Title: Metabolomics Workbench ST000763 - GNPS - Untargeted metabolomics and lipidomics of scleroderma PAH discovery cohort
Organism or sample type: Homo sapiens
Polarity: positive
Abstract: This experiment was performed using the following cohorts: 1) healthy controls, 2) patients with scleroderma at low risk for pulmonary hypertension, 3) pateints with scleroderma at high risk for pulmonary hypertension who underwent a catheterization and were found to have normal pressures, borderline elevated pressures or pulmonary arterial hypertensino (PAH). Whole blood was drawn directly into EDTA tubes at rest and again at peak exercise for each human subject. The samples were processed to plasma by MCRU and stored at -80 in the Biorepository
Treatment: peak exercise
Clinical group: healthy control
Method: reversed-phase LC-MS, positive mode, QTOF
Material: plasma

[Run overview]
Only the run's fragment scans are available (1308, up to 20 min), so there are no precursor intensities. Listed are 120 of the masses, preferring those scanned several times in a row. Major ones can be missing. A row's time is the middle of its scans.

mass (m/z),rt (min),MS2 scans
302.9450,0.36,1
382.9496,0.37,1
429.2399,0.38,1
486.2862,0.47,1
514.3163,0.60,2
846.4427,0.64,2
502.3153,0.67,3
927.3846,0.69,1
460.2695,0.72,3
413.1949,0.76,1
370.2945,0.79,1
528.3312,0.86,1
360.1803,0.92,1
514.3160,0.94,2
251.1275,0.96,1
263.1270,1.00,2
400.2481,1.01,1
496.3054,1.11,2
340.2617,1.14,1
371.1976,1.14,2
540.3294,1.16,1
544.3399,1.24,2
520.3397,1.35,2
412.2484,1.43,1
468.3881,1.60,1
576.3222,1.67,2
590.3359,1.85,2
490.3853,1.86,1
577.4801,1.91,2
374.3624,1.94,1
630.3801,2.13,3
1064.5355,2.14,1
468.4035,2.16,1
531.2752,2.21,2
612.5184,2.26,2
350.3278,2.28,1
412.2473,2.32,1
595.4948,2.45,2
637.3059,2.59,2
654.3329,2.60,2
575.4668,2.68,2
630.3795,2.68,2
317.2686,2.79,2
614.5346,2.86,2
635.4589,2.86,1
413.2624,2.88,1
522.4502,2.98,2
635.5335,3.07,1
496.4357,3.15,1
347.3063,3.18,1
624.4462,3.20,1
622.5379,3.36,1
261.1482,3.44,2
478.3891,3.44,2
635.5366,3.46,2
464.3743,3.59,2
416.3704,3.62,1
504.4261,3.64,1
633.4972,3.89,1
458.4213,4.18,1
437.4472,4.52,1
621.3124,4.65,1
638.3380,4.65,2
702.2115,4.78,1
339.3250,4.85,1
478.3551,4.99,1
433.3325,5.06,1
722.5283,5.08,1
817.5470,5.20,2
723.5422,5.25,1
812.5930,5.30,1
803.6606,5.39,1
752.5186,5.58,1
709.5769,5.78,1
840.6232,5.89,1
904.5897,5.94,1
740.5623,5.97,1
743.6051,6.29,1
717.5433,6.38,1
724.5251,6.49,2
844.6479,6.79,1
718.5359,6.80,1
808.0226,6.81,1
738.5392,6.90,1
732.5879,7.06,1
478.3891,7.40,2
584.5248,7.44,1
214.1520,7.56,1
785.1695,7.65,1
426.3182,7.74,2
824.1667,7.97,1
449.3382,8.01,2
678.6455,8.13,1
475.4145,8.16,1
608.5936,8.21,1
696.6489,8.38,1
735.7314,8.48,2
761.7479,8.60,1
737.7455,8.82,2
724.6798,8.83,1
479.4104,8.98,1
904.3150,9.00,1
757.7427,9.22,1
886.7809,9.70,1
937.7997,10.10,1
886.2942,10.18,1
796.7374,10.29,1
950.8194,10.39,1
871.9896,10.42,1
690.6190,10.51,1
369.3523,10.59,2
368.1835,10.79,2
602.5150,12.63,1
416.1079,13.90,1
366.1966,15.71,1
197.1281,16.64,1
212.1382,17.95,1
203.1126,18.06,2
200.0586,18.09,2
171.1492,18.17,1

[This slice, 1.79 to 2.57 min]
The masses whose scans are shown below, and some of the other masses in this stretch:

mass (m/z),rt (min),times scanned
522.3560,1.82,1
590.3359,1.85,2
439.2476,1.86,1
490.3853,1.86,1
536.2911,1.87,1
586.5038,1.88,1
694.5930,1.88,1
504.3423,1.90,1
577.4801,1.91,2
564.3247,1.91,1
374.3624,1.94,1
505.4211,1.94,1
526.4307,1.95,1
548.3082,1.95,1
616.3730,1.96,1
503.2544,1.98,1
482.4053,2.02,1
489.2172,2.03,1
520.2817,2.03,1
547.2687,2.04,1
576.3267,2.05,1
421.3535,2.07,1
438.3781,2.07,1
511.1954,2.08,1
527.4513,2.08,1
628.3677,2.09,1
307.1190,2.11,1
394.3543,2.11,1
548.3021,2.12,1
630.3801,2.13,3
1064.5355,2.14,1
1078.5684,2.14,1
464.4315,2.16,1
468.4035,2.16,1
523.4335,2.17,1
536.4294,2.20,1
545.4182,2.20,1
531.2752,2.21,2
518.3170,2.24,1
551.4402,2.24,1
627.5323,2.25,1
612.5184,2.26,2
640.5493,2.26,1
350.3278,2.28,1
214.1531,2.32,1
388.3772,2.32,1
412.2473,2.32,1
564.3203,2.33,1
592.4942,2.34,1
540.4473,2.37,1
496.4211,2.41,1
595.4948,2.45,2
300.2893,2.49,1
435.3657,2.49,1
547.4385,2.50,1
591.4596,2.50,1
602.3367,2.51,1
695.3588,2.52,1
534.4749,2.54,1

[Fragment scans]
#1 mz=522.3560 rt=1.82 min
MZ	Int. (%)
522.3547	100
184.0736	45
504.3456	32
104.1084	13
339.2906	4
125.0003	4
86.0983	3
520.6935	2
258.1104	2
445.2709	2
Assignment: [M+H]+ of LPC 18:1, C26H52NO7P (rule-based lipid annotation). Double-bond position and branching are not determined.
Annotated peaks:
- 125.0003 = C2H6O4P+
- 184.0736 = C5H15NO4P+
- 258.1104 = C8H21NO6P+
- 339.2906 = C21H39O3+
- 445.2709 = C23H42O6P+
- 504.3456 = C26H51NO6P+ loss of H2O
- 522.3547 = C26H53NO7P+ (precursor)

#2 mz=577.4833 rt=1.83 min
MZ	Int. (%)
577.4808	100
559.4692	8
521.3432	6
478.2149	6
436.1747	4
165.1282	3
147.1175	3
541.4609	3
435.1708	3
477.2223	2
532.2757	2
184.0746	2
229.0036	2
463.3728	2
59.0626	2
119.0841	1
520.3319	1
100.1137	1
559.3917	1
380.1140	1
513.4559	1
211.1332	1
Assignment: Mass differences fit 2 H2O to 541.4609. Small ions: 165.1282 C11H17O+, 147.1175 C11H15+. Formula: undetermined. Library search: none.

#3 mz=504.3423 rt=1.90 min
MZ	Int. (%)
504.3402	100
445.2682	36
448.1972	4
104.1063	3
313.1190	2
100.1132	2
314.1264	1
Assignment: Comes out with scan 1, and together they fit one molecule, C26H52NO7P, as [M+H]+ there and [M+H-H2O]+ here. Going by this scan only: Best ion formula, uncertain: C24H52NNaO6P+. (p = 0.62). Likely class: Glycerophospholipids.
Annotated peaks:
- 100.1132 = C6H14N+
- 104.1063 = C5H14NO+
- 445.2682 = C21H43NaO6P+ loss of C3H9N
- 504.3402 = C24H52NNaO6P+ (precursor)

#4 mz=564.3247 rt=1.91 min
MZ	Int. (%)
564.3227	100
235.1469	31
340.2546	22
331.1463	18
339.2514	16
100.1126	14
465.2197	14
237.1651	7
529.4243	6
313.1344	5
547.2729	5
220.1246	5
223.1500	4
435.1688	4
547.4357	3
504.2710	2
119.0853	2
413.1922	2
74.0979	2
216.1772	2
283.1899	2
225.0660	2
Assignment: Small ions: 119.0853 C9H11+, 100.1126 C6H14N+. Formula: undetermined. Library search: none.

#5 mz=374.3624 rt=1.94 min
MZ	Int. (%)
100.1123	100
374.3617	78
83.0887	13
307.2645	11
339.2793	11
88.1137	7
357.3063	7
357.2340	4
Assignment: Best ion formula, uncertain: C22H48NO3+. A better scan would help confirm this. (p = 0.70).
Annotated peaks:
- 100.1123 = C6H14N+
- 374.3617 = C22H48NO3+ (precursor)

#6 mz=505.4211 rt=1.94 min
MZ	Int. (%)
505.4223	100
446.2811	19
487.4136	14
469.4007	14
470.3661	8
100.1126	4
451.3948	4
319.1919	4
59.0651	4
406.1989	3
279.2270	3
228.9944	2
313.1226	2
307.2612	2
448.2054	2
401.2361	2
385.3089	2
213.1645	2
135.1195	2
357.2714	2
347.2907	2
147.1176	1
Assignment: Best ion formula, uncertain: C27H57N2O6+.

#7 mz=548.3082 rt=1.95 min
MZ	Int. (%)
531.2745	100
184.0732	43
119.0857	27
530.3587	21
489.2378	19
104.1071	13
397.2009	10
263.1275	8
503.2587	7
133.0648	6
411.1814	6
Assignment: Mass differences fit C3H9N to 489.2378. Small ions: 119.0857 C9H11+, 104.1071 C5H14NO+. Formula: undetermined. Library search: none.

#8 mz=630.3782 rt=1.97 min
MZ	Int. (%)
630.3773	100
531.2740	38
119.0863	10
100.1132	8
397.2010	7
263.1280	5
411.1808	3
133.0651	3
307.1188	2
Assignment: Small ions: 119.0863 C9H11+, 100.1132 C6H14N+. Formula candidates: C32H57NO9P+ 0.41; C39H52NO6+ 0.27. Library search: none.

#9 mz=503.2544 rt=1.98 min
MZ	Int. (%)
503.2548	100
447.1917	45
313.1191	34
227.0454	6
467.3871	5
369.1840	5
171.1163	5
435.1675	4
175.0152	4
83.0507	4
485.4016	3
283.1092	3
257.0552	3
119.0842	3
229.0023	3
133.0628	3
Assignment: Mass differences fit C4H8 to 447.1917. Formula candidates: C30H35N2O5+ 0.19. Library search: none.

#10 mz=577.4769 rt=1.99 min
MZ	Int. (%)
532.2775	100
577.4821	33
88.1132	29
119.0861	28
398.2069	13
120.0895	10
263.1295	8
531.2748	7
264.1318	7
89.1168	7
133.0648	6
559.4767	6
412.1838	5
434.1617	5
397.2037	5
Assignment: Small ions: 119.0861 C9H11+, 88.1132 C5H14N+. Formula: undetermined. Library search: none.

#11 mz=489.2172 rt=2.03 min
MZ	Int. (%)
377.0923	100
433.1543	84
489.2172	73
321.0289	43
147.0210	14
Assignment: Best ion formula, uncertain: C23H39O7P2+. This ion alone may not settle the call. (p = 0.78).
Annotated peaks:
- 147.0210 = C5H8O3P+
- 321.0289 = C11H15O7P2+
- 377.0923 = C15H23O7P2+
- 433.1543 = C19H31O7P2+ loss of C4H8
- 489.2172 = C23H39O7P2+ (precursor)

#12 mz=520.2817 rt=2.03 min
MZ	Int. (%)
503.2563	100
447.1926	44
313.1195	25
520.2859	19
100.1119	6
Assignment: Mass differences fit NH3 to 503.2563. Formula candidates: C30H38N3O5+ 0.51. Assuming C30H38N3O5+: peaks explained: 503.2563 C30H35N2O5+, 447.1926 C26H27N2O5+, 313.1195 C17H17N2O4+, 100.1119 C6H14N+. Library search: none.

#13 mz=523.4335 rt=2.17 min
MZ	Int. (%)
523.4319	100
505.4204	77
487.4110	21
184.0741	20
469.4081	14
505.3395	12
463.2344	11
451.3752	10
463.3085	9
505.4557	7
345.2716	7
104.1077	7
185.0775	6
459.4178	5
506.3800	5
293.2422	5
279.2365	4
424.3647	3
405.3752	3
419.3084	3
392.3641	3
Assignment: Best ion formula, uncertain: C32H59O5+. A better scan would help confirm this.

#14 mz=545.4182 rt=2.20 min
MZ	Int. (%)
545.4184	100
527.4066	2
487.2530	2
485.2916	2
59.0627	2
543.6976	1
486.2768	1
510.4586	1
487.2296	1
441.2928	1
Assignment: Best ion formula, uncertain: C32H58NaO5+. This ion alone may not settle the call.

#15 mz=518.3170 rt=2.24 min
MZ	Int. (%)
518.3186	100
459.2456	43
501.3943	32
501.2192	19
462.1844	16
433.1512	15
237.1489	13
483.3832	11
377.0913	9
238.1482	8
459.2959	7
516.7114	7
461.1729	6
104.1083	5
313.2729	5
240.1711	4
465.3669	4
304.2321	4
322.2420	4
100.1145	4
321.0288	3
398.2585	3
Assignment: Mass differences fit C3H9N to 459.2456. Small ions: 104.1083 C5H14NO+. Formula: undetermined. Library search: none.

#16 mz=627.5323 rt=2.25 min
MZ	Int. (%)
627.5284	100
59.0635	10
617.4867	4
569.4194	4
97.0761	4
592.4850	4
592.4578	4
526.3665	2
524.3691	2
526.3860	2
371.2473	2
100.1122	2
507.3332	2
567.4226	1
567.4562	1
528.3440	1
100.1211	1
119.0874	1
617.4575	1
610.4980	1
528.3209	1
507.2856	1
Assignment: Small ions: 100.1122 C6H14N+, 97.0761 C5H9N2+. Formula: undetermined. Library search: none.

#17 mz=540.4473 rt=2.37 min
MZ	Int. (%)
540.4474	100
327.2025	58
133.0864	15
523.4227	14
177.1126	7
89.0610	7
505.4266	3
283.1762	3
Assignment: Likely formula C28H58O8 ([M+NH4]+, ion C28H62NO8+). (p = 0.87).
Annotated peaks:
- 283.1762 = C12H27O7+
- 327.2025 = C14H31O8+
- 523.4227 = C28H59O8+ loss of NH3
- 540.4474 = C28H62NO8+ (precursor)
Candidates for C28H58O8 [M+NH4]+, with the chance of each:
- CCCCCCCCCCCCCCOCCOCCOCCOCCOCCOCCOCCO: 26%
- CCCCCCCCCCCCC(C)OCCOCCOCCOCCOCCOCCOCCO (in silico): 6%
- other: 68%

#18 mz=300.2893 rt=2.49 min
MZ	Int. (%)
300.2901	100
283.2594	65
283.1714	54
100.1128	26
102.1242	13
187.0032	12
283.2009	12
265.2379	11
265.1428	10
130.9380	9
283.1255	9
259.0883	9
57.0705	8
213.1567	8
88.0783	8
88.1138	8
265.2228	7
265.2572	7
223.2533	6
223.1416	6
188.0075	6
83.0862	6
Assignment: Ion formula C18H38NO2+; adduct and structure open.

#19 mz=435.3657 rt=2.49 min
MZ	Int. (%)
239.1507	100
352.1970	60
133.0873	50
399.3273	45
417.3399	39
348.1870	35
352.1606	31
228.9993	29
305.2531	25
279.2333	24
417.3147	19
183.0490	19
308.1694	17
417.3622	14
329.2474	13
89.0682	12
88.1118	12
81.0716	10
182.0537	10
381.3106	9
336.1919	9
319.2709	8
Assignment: Best ion formula, uncertain: C24H51O6+. A better scan would help confirm this.

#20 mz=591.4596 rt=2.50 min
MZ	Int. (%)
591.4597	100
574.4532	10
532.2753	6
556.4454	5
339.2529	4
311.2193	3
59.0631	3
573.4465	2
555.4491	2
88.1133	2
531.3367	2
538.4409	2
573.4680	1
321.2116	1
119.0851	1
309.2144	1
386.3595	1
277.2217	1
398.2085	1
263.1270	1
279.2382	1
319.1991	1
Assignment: Small ions: 119.0851 C9H11+, 88.1133 C5H14N+. Formula: undetermined. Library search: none.

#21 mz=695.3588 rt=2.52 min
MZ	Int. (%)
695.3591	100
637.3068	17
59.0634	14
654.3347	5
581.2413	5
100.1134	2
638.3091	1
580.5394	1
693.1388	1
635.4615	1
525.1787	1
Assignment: Best ion formula, uncertain: C35H57N2O8P2+. This ion alone may not settle the call. (p = 0.75).
Annotated peaks:
- 525.1787 = C25H35O8P2+
- 581.2413 = C29H43O8P2+
- 637.3068 = C33H51O8P2+ loss of C2H6N2
- 654.3347 = C33H54NO8P2+ loss of C2H3N
- 695.3591 = C35H57N2O8P2+ (precursor)

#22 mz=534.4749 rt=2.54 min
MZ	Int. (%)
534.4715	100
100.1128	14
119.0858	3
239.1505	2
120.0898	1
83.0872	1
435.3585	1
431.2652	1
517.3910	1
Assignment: Small ions: 119.0858 C9H11+, 100.1128 C6H14N+. Formula candidates: C30H64NO6+ 0.12. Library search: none.

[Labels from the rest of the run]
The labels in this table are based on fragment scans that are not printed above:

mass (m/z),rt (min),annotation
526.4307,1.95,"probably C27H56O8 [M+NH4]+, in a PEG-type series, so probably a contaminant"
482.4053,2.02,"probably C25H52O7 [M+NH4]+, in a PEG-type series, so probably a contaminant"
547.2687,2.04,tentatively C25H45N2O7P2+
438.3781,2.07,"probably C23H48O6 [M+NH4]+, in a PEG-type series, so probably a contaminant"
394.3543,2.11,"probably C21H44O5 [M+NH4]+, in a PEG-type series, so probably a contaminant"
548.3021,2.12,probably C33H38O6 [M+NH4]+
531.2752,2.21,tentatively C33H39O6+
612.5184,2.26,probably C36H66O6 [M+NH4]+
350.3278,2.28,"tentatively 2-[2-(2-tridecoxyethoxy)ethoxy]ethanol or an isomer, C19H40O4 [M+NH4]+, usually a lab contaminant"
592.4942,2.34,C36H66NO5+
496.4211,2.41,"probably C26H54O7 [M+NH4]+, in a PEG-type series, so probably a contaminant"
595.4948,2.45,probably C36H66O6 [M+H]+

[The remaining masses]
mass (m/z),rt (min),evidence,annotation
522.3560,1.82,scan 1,"LPC 18:1, C26H52NO7P [M+H]+"
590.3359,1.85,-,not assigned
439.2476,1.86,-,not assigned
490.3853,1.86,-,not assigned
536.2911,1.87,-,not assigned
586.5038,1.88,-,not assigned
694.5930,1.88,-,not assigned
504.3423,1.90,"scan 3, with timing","tentatively C24H52NNaO6P+, though it may just be [M+H-H2O]+ of the molecule that gives 522.3560 (LPC 18:1)"
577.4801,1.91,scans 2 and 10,not assigned
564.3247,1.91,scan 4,not assigned
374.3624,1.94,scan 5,tentatively C22H48NO3+
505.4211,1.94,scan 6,tentatively C27H57N2O6+
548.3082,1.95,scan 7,not assigned
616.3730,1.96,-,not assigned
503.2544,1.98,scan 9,not assigned
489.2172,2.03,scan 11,tentatively C23H39O7P2+
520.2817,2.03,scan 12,not assigned
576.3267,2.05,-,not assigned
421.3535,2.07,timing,"probably [M+H]+ of the molecule that gives 438.3781 (C23H48O6), in a PEG-type series, so probably a contaminant"
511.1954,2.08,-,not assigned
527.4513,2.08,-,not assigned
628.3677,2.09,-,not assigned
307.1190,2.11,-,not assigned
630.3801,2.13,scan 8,not assigned
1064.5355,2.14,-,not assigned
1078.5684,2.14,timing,probably [2M+NH4]+ of the molecule that gives 548.3021 (C33H38O6)
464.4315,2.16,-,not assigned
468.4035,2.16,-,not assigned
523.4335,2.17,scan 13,tentatively C32H59O5+
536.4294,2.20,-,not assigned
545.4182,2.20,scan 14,tentatively C32H58NaO5+
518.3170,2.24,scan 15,not assigned
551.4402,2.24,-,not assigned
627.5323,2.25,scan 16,not assigned
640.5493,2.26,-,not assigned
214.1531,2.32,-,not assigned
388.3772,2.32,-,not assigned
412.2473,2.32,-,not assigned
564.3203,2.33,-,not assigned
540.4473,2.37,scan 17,"probably C28H58O8 [M+NH4]+, in a PEG-type series, so probably a contaminant"
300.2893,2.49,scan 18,probably C18H38NO2+
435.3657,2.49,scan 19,tentatively C24H51O6+
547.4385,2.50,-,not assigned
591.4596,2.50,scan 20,not assigned
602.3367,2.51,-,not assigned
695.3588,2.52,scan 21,tentatively C35H57N2O8P2+
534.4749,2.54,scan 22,not assigned

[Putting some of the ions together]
- At 2.07 min, 2 masses probably come from one molecule, C23H48O6, in a PEG-type series, so probably a contaminant: 438.3781 [M+NH4]+ and 421.3535 [M+H]+.
- At 2.12 min, 2 masses probably come from one molecule, C33H38O6: 548.3021 [M+NH4]+ and 1078.5684 [2M+NH4]+.